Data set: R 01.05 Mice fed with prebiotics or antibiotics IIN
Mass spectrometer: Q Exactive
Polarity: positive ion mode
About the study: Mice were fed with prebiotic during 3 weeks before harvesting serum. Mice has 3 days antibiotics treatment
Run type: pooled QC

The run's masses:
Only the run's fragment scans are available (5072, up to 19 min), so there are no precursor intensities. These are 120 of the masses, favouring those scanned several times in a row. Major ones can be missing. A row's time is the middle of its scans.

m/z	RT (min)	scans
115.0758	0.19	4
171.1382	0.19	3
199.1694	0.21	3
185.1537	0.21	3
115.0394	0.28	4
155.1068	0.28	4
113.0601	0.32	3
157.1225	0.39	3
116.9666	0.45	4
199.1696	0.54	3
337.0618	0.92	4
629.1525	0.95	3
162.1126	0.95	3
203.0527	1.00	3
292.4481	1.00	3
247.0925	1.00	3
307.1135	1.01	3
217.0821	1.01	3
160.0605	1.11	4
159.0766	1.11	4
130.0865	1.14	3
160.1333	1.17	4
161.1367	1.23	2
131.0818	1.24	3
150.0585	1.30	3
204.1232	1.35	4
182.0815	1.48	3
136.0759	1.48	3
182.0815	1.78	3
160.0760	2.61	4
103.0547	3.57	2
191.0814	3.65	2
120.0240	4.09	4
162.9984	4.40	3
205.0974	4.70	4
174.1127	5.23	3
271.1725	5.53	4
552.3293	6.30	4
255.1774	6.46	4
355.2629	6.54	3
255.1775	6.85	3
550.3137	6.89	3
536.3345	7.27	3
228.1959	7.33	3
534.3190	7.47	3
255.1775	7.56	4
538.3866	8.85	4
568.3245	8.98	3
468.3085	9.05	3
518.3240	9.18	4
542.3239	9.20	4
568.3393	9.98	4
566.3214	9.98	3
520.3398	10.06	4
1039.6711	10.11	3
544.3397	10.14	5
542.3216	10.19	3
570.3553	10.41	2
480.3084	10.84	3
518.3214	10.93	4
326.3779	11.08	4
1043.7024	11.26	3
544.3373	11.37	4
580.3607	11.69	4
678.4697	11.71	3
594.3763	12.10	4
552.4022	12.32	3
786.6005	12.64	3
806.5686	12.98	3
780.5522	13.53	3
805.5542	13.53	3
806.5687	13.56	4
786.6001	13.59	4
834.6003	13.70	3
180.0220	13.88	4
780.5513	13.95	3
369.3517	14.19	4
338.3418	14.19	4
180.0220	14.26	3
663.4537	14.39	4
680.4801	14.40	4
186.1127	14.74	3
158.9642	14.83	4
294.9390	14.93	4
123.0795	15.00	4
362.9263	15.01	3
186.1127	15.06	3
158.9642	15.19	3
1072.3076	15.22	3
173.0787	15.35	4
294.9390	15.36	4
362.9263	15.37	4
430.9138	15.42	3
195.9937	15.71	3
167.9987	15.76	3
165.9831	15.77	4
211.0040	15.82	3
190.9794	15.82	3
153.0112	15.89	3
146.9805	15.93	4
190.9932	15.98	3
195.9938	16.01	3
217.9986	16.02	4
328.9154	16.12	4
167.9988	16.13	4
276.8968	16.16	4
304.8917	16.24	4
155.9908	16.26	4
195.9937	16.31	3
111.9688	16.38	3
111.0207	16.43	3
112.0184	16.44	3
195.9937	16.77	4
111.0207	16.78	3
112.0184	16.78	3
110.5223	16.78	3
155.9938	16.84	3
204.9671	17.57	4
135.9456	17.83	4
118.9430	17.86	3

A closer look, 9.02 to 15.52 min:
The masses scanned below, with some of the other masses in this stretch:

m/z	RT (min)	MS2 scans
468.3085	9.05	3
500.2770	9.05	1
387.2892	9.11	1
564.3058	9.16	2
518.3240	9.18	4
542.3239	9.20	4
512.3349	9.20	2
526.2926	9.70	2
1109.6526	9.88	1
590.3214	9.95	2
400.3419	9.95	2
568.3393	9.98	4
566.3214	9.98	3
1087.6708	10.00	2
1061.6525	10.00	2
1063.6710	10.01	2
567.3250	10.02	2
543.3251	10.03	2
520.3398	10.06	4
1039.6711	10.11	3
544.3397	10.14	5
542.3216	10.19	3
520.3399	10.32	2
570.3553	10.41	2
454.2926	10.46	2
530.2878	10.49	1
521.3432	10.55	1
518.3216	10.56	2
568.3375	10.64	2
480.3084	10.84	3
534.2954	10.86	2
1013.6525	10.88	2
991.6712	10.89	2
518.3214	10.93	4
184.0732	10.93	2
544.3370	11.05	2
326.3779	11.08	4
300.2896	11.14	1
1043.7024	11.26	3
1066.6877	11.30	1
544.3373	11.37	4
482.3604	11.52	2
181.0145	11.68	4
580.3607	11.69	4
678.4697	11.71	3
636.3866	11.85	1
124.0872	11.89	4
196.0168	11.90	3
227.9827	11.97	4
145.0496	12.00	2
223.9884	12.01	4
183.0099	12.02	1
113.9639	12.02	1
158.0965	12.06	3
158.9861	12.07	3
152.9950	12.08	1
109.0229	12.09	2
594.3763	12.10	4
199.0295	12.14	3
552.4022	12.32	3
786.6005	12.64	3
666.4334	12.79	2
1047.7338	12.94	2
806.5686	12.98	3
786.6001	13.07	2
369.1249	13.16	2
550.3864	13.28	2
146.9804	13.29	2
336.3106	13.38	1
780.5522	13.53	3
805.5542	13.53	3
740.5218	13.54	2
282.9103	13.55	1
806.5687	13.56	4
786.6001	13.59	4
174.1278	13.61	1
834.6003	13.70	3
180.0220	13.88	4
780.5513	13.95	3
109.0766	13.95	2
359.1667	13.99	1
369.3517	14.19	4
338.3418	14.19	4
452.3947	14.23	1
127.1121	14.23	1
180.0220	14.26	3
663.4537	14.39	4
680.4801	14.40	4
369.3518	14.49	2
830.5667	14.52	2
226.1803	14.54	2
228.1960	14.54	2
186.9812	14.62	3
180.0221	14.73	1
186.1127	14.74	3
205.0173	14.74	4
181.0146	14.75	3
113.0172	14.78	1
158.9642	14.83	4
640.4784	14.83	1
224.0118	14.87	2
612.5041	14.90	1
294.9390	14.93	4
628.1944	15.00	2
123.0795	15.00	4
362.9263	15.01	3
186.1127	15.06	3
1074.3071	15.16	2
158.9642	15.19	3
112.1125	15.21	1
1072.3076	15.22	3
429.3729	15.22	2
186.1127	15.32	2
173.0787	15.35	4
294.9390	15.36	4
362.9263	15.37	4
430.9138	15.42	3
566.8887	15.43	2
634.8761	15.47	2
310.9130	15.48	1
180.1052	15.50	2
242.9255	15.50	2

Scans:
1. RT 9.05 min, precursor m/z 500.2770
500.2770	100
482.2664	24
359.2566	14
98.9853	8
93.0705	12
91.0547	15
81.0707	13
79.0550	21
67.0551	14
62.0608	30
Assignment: Likely the lipid LPE 20:5 (C25H42NO7P, [M+H]+).
Assigned peaks: m/z 500.2770 C25H43NO7P+ (precursor) | m/z 482.2664 C25H41NO6P+ | m/z 98.9853 H4O4P+ | m/z 93.0705 C7H9+ | m/z 91.0547 C7H7+ | m/z 81.0707 C6H9+ | m/z 79.0550 C6H7+ | m/z 67.0551 C5H7+ | m/z 62.0608 C2H8NO+

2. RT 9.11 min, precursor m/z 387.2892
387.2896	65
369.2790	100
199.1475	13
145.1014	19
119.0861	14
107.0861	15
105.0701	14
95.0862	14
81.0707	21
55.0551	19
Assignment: [M+H-2H2O]+ of C25H42O5; probably Cholic Acid, Methyl Ester, COC(=O)CCC(C)C1CCC2C3C(O)CC4CC(O)CCC4(C)C3CC(O)C12C or a near isomer. Likely class: Steroids and steroid derivatives.
Candidates for C25H42O5 [M+H-2H2O]+, with the chance of each: Cholic Acid, Methyl Ester, COC(=O)CCC(C)C1CCC2C3C(O)CC4CC(O)CCC4(C)C3CC(O)C12C (0.30) | none of these (0.70)
Assigned peaks: m/z 387.2896 C25H39O3+ (precursor) | m/z 369.2790 C25H37O2+ | m/z 145.1014 C11H13+ | m/z 119.0861 C9H11+ | m/z 107.0861 C8H11+ | m/z 105.0701 C8H9+ | m/z 95.0862 C7H11+ | m/z 81.0707 C6H9+ | m/z 55.0551 C4H7+

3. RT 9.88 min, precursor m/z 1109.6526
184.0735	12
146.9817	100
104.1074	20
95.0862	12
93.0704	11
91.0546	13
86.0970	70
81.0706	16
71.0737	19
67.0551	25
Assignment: A weak lead: LPC 20:4, C28H50NO7P, [2M+Na]+. Another ion of the same compound would help confirm this.
Assigned peaks: m/z 146.9817 C2H5NaO4P+ | m/z 104.1074 C5H14NO+ | m/z 95.0862 C7H11+ | m/z 93.0704 C7H9+ | m/z 91.0546 C7H7+ | m/z 86.0970 C5H12N+ | m/z 81.0706 C6H9+ | m/z 67.0551 C5H7+

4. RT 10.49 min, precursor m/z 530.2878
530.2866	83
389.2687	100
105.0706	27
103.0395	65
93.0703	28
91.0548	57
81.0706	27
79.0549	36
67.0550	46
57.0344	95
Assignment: Mass differences fit C2H8NO4P to 389.2687. Tentative formulas, best first: C26H45NO8P+ 0.66. Top candidate: [M+H]+ of C26H44NO8P. If C26H45NO8P+: fragment formulas: 389.2687 C24H37O4+, 105.0706 C8H9+, 103.0395 C4H7O3+, 93.0703 C7H9+, 91.0548 C7H7+, 81.0706 C6H9+, 79.0549 C6H7+, 67.0550 C5H7+, 57.0344 C3H5O+. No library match.

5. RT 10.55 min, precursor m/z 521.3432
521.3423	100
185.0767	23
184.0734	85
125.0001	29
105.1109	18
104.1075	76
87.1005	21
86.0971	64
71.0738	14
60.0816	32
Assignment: Tentative composition C26H51NO7P+. The selected precursor is its M+1 isotope peak.

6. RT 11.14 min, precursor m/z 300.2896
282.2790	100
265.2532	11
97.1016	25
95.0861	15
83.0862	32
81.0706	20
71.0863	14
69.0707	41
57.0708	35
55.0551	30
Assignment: Composition C18H38NO2+; not identified further. Likely class: Fatty Acyls.
Assigned peaks: m/z 265.2532 C18H33O+ | m/z 97.1016 C7H13+ | m/z 95.0861 C7H11+ | m/z 83.0862 C6H11+ | m/z 81.0706 C6H9+ | m/z 71.0863 C5H11+ | m/z 69.0707 C5H9+ | m/z 57.0708 C4H9+ | m/z 55.0551 C4H7+

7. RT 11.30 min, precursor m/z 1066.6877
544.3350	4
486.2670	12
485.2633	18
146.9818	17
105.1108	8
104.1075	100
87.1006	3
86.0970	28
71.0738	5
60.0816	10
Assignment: Composition C52H104N2NaO14P2+; not identified further. The selected precursor is its M+1 isotope peak.

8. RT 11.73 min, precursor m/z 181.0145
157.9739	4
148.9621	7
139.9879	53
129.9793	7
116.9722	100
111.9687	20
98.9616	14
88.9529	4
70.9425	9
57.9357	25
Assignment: Likely inorganic or metal-containing ion.

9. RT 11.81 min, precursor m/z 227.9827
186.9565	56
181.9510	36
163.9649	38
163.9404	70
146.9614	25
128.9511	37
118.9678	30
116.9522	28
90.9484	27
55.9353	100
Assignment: Likely inorganic or metal-containing ion.

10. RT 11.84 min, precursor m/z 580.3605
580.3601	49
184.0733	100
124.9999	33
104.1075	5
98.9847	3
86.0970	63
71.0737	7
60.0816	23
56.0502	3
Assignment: Ion C28H55NO9P+, likely [M+H]+ of C28H54NO9P; structure open. Likely class: Glycerophospholipids.
Assigned peaks: m/z 580.3601 C28H55NO9P+ (precursor) | m/z 184.0733 C5H15NO4P+ | m/z 124.9999 C2H6O4P+ | m/z 104.1075 C5H14NO+ | m/z 86.0970 C5H12N+ | m/z 60.0816 C3H10N+

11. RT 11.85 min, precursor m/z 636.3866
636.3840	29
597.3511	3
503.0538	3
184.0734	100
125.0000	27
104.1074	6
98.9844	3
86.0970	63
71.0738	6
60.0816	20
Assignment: Tentative composition C31H59NO10P+.
Assigned peaks: m/z 636.3840 C31H59NO10P+ (precursor) | m/z 184.0734 C5H15NO4P+ | m/z 125.0000 C2H6O4P+ | m/z 104.1074 C5H14NO+ | m/z 86.0970 C5H12N+ | m/z 60.0816 C3H10N+

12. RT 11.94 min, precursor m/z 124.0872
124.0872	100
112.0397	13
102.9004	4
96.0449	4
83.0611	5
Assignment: Composition C6H10N3+; not identified further. A better scan would help confirm this.

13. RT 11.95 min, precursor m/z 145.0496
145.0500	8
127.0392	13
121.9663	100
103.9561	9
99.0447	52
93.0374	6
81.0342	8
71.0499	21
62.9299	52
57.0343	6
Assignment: Composition C6H9O4+; not identified further. Much of the strong signal is not assigned to this ion.

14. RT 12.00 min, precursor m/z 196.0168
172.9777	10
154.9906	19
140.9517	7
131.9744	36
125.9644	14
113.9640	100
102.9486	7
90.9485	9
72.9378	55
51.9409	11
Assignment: Likely inorganic or metal-containing ion.

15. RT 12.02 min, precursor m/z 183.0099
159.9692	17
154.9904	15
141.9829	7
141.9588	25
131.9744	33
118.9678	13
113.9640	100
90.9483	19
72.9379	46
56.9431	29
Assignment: Likely inorganic or metal-containing ion.

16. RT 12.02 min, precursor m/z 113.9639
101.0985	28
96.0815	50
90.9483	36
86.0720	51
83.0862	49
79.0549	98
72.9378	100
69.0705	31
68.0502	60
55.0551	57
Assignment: Likely iron adduct ion: FeC2H4NO+. A better scan would help confirm this.

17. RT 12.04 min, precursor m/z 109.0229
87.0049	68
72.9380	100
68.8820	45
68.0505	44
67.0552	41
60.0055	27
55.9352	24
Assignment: Likely inorganic or metal-containing ion. A better scan would help confirm this.

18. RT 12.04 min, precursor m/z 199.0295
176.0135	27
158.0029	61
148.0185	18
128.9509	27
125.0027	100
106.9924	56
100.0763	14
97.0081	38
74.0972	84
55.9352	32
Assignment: Formula: undetermined. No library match.

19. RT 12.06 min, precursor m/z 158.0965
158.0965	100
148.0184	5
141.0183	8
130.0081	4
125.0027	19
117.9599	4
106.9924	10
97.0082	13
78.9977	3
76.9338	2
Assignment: Tentative composition C11H12N+. Possibly formed in the source.

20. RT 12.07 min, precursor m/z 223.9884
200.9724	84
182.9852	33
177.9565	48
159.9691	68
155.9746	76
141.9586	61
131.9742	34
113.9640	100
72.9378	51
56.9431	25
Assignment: Likely inorganic or metal-containing ion.

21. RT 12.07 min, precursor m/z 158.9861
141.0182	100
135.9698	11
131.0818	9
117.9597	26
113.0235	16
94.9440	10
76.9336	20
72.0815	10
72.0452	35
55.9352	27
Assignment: Formula: undetermined. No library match.

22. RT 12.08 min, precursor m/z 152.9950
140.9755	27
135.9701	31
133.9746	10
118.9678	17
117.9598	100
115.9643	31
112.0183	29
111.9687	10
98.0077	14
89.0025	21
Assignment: Likely inorganic or metal-containing ion.

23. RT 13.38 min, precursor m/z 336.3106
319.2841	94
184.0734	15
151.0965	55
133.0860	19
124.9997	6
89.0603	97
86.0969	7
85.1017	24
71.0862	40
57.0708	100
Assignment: [M+NH4]+ of C18H38O4; probably Triethylene Glycol Monododecyl Ether, CCCCCCCCCCCCOCCOCCOCCO or a near isomer. Likely class: Organooxygen compounds.
Assigned peaks: m/z 151.0965 C6H15O4+ | m/z 85.1017 C6H13+ | m/z 71.0862 C5H11+ | m/z 57.0708 C4H9+

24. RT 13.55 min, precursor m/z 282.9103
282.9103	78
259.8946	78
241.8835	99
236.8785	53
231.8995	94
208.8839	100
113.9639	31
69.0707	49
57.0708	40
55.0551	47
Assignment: Likely inorganic or metal-containing ion.

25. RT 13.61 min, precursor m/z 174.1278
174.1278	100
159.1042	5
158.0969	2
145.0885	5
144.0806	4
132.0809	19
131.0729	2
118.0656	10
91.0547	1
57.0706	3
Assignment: [M+H]+ of C12H15N, probably 2,2,4-Trimethyl-1,2-dihydroquinoline, CC1=CC(C)(C)Nc2ccccc21. Likely class: Quinolines and derivatives.
Candidates for C12H15N [M+H]+, with the chance of each: 2,2,4-Trimethyl-1,2-dihydroquinoline, CC1=CC(C)(C)Nc2ccccc21 (0.87) | none of these (0.13)
Assigned peaks: m/z 174.1278 C12H16N+ (precursor) | m/z 159.1042 C11H13N+• | m/z 158.0969 C11H12N+ | m/z 145.0885 C10H11N+• | m/z 144.0806 C10H10N+ | m/z 132.0809 C9H10N+ | m/z 118.0656 C8H8N+ | m/z 91.0547 C7H7+ | m/z 57.0706 C4H9+

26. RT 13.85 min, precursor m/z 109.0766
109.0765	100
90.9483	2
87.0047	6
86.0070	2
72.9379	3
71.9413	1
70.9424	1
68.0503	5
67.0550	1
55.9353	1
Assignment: Tentative composition C6H9N2+. The call may need more than this one scan.

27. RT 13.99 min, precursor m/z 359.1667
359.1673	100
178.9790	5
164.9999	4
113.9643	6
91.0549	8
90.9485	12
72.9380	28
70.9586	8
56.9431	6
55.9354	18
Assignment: Formula: undetermined. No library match.

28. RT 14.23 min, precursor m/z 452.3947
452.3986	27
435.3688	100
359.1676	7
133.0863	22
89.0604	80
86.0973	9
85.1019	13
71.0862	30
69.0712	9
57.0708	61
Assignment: [M+NH4]+ of C24H50O6; a weak lead is CCCCCCCCCCCCCCOCCOCCOCCOCCOCCO or something close to it. Likely class: Organooxygen compounds.
Assigned peaks: m/z 452.3986 C24H54NO6+ (precursor) | m/z 435.3688 C24H51O6+ | m/z 85.1019 C6H13+ | m/z 71.0862 C5H11+ | m/z 57.0708 C4H9+

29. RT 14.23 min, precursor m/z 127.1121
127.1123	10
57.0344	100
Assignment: Tentative composition C8H15O+. A better scan would help confirm this.
Assigned peaks: m/z 127.1123 C8H15O+ (precursor) | m/z 57.0344 C3H5O+

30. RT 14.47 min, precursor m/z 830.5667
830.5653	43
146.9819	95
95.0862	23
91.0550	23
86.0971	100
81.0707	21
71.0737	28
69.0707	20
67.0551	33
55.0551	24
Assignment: Likely the lipid PC 38:5 (C46H82NO8P, [M+Na]+).
Assigned peaks: m/z 830.5653 C46H82NNaO8P+ (precursor) | m/z 146.9819 C2H5NaO4P+ | m/z 95.0862 C7H11+ | m/z 91.0550 C7H7+ | m/z 86.0971 C5H12N+ | m/z 81.0707 C6H9+ | m/z 69.0707 C5H9+ | m/z 67.0551 C5H7+ | m/z 55.0551 C4H7+

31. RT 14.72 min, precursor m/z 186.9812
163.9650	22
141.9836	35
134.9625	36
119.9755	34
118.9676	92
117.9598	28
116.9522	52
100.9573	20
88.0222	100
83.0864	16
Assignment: Likely inorganic or metal-containing ion.

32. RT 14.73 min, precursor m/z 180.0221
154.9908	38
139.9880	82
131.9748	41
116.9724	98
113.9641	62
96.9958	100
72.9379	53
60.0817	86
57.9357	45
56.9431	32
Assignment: Likely inorganic or metal-containing ion.

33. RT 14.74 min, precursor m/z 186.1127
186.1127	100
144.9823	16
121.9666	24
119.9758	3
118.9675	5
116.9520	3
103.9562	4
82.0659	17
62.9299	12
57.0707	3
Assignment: Likely inorganic or metal-containing ion. A better scan would help confirm this.

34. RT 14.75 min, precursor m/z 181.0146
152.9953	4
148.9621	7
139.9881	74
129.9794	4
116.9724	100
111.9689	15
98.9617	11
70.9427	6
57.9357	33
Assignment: Likely inorganic or metal-containing ion.

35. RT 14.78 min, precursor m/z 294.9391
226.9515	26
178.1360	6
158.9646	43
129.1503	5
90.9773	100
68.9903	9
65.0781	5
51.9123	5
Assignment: Likely salt cluster ion.

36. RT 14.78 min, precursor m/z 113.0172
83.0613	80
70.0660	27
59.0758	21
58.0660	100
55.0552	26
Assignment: Formula: undetermined. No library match.

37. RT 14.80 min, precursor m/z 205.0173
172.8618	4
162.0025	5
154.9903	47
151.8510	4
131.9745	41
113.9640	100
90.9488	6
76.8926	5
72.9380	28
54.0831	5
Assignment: Likely inorganic or metal-containing ion.

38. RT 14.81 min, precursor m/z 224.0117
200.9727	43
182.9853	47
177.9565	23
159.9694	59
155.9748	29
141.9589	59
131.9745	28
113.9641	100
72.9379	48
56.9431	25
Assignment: Likely inorganic or metal-containing ion.

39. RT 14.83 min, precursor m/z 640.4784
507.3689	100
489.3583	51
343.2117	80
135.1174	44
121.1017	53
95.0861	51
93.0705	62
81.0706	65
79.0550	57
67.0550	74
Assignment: Tentative composition C36H66NO8+.
Assigned peaks: m/z 507.3689 C30H51O6+ | m/z 343.2117 C18H31O6+ | m/z 135.1174 C10H15+ | m/z 121.1017 C9H13+ | m/z 95.0861 C7H11+ | m/z 93.0705 C7H9+ | m/z 81.0706 C6H9+ | m/z 79.0550 C6H7+ | m/z 67.0550 C5H7+

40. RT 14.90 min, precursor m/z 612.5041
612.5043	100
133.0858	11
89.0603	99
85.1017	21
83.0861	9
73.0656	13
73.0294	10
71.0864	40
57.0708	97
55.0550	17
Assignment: [M+NH4]+ of C32H66O9; a weak lead is CCCCCCCCCCCCOCCOCCOCCOCCOCCOCCOCCOCCOCCCC or something close to it. Likely class: Organooxygen compounds.
Assigned peaks: m/z 612.5043 C32H70NO9+ (precursor) | m/z 85.1017 C6H13+ | m/z 83.0861 C6H11+ | m/z 73.0656 C4H9O+ | m/z 73.0294 C3H5O2+ | m/z 71.0864 C5H11+ | m/z 57.0708 C4H9+ | m/z 55.0550 C4H7+

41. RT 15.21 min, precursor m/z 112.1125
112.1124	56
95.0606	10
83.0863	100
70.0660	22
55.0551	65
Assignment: Tentative composition C7H14N+.
Assigned peaks: m/z 112.1124 C7H14N+ (precursor) | m/z 83.0863 C6H11+ | m/z 70.0660 C4H8N+ | m/z 55.0551 C4H7+

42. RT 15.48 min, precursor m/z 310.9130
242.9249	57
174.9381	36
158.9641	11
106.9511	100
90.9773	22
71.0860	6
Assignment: Likely inorganic or metal-containing ion.

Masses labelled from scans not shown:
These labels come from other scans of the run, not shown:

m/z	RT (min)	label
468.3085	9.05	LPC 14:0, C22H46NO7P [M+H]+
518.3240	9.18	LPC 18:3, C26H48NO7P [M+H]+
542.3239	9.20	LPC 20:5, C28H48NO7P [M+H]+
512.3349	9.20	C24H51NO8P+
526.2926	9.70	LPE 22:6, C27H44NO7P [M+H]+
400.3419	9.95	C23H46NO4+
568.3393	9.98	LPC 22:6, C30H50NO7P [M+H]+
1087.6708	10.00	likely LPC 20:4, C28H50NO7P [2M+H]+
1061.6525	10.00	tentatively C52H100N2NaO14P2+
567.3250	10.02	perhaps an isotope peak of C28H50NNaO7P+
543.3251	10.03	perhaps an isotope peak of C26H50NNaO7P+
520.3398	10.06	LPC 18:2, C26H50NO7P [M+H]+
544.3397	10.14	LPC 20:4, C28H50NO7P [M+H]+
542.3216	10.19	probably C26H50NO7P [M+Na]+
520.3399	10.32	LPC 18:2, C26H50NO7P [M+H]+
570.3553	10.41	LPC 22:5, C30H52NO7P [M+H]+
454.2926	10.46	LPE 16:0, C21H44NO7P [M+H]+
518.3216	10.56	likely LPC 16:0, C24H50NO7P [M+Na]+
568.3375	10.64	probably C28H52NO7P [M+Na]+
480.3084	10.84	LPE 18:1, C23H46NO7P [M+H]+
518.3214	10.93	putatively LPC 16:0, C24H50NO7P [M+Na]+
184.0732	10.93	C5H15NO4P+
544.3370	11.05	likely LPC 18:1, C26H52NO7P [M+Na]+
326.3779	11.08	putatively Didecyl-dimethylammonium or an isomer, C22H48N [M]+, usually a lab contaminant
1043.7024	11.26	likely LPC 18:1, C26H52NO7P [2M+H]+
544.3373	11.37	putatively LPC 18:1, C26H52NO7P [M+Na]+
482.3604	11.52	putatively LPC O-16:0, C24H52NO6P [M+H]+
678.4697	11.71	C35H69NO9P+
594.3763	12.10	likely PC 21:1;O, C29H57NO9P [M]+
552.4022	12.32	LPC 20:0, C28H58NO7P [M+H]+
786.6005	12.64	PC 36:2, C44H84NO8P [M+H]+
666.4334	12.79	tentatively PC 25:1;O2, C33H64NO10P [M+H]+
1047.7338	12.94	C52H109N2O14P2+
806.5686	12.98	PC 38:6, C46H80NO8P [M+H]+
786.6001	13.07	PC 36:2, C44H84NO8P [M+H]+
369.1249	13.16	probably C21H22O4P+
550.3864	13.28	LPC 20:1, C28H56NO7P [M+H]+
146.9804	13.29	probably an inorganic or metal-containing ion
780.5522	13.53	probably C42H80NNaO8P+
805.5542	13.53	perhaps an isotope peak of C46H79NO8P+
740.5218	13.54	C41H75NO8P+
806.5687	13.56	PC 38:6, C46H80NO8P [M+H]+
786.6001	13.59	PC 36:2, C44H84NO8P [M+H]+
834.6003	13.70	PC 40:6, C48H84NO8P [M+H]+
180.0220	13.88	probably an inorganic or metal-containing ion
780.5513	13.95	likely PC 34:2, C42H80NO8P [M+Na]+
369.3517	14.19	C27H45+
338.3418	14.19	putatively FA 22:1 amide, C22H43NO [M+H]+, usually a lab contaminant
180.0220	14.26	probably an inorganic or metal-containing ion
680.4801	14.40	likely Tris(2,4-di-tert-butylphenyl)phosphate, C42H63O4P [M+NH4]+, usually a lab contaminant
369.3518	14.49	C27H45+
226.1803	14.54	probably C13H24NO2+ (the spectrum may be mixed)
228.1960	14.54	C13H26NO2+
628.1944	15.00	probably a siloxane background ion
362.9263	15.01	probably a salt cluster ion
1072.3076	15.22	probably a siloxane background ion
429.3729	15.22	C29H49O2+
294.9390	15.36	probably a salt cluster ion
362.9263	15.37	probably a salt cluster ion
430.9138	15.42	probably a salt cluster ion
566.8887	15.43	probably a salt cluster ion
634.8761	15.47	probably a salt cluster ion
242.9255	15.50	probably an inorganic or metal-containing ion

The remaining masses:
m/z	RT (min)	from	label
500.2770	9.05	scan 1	likely LPE 20:5, C25H42NO7P [M+H]+
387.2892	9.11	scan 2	likely Cholic Acid, Methyl Ester or an isomer, C25H42O5 [M+H-2H2O]+
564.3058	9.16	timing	probably [M+Na]+ of the molecule that gives 542.3239 (LPC 20:5)
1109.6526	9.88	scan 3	tentatively LPC 20:4, C28H50NO7P [2M+Na]+
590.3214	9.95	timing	probably [M+Na]+ of the molecule that gives 568.3393 (LPC 22:6)
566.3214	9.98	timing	probably [M+Na]+ of the molecule that gives 1087.6708 (likely LPC 20:4)
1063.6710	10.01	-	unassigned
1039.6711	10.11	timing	probably [2M+H]+ of the molecule that gives 520.3398 (LPC 18:2)
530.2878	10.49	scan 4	unassigned
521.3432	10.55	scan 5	perhaps an isotope peak of C26H51NO7P+
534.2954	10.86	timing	probably [M+K]+ of the molecule that gives 518.3214 (putatively LPC 16:0)
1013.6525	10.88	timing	probably [2M+Na]+ of the molecule that gives 518.3214 (putatively LPC 16:0)
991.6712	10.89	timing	probably [2M+H]+ of the molecule that gives 518.3214 (putatively LPC 16:0)
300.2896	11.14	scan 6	C18H38NO2+
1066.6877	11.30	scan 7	perhaps an isotope peak of C52H104N2NaO14P2+
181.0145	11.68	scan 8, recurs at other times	probably an inorganic or metal-containing ion (perhaps background, or a peak's tail)
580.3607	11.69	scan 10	probably C28H54NO9P [M+H]+
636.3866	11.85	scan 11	tentatively C31H59NO10P+
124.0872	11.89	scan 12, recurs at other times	probably C6H10N3+ (perhaps background, or a peak's tail)
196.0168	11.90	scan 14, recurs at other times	probably an inorganic or metal-containing ion (perhaps background, or a peak's tail)
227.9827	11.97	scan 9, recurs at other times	probably an inorganic or metal-containing ion (perhaps background, or a peak's tail)
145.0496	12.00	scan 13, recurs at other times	probably C6H9O4+ (the spectrum may be mixed) (perhaps background, or a peak's tail)
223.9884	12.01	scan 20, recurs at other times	probably an inorganic or metal-containing ion (perhaps background, or a peak's tail)
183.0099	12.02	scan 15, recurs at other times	probably an inorganic or metal-containing ion (perhaps background, or a peak's tail)
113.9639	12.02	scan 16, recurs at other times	probably an iron adduct ion (perhaps background, or a peak's tail)
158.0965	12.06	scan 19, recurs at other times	tentatively C11H12N+ (perhaps background, or a peak's tail)
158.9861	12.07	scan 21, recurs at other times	unassigned (perhaps background, or a peak's tail)
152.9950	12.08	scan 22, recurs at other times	probably an inorganic or metal-containing ion (perhaps background, or a peak's tail)
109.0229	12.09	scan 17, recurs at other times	probably an inorganic or metal-containing ion (perhaps background, or a peak's tail)
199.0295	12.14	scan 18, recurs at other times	unassigned (perhaps background, or a peak's tail)
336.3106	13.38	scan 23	likely Triethylene Glycol Monododecyl Ether or an isomer, C18H38O4 [M+NH4]+, usually a lab contaminant
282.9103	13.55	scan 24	probably an inorganic or metal-containing ion
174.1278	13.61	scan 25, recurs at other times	likely 2,2,4-Trimethyl-1,2-dihydroquinoline, C12H15N [M+H]+, usually a lab contaminant (perhaps background, or a peak's tail)
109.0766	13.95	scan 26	tentatively C6H9N2+
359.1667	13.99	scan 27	unassigned
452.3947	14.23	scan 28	tentatively CCCCCCCCCCCCCCOCCOCCOCCOCCOCCO or an isomer, C24H50O6 [M+NH4]+, usually a lab contaminant
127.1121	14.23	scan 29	tentatively C8H15O+
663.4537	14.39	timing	probably [M+H]+ of the molecule that gives 680.4801 (likely Tris(2,4-di-tert-butylphenyl)phosphate), usually a lab contaminant
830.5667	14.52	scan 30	likely PC 38:5, C46H82NO8P [M+Na]+
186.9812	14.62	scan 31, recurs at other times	probably an inorganic or metal-containing ion (perhaps background, or a peak's tail)
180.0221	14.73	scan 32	probably an inorganic or metal-containing ion
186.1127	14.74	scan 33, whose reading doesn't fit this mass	unassigned
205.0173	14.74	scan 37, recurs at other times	probably an inorganic or metal-containing ion (perhaps background, or a peak's tail)
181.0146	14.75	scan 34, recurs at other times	probably an inorganic or metal-containing ion (perhaps background, or a peak's tail)
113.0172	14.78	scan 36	unassigned
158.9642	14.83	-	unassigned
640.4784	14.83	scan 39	tentatively C36H66NO8+
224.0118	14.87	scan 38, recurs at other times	probably an inorganic or metal-containing ion (perhaps background, or a peak's tail)
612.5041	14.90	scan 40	tentatively CCCCCCCCCCCCOCCOCCOCCOCCOCCOCCOCCOCCOCCCC or an isomer, C32H66O9 [M+NH4]+, usually a lab contaminant
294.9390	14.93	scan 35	probably a salt cluster ion
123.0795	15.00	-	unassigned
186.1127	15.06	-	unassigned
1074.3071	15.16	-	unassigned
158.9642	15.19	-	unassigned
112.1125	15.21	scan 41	tentatively C7H14N+
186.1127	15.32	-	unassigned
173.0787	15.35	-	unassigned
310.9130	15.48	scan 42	probably an inorganic or metal-containing ion
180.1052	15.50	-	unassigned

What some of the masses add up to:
- At 9.20 min, 2 masses probably come from one molecule, LPC 20:5 (C28H48NO7P): 542.3239 [M+H]+ and 564.3058 [M+Na]+.
- At 9.98 min, 2 masses probably come from one molecule, LPC 22:6 (C30H50NO7P): 568.3393 [M+H]+ and 590.3214 [M+Na]+.
- At 10.00 min, 2 masses probably come from one molecule, likely LPC 20:4 (C28H50NO7P): 1087.6708 [2M+H]+ and 566.3214 [M+Na]+.
- At 10.06 min, 2 masses probably come from one molecule, LPC 18:2 (C26H50NO7P): 520.3398 [M+H]+ and 1039.6711 [2M+H]+.
- At 10.93 min, 4 masses probably come from one molecule, putatively LPC 16:0 (C24H50NO7P): 518.3214 [M+Na]+, 534.2954 [M+K]+, 991.6712 [2M+H]+ and 1013.6525 [2M+Na]+.
- At 14.40 min, 2 masses probably come from one molecule, likely Tris(2,4-di-tert-butylphenyl)phosphate (C42H63O4P), usually a lab contaminant: 680.4801 [M+NH4]+ and 663.4537 [M+H]+.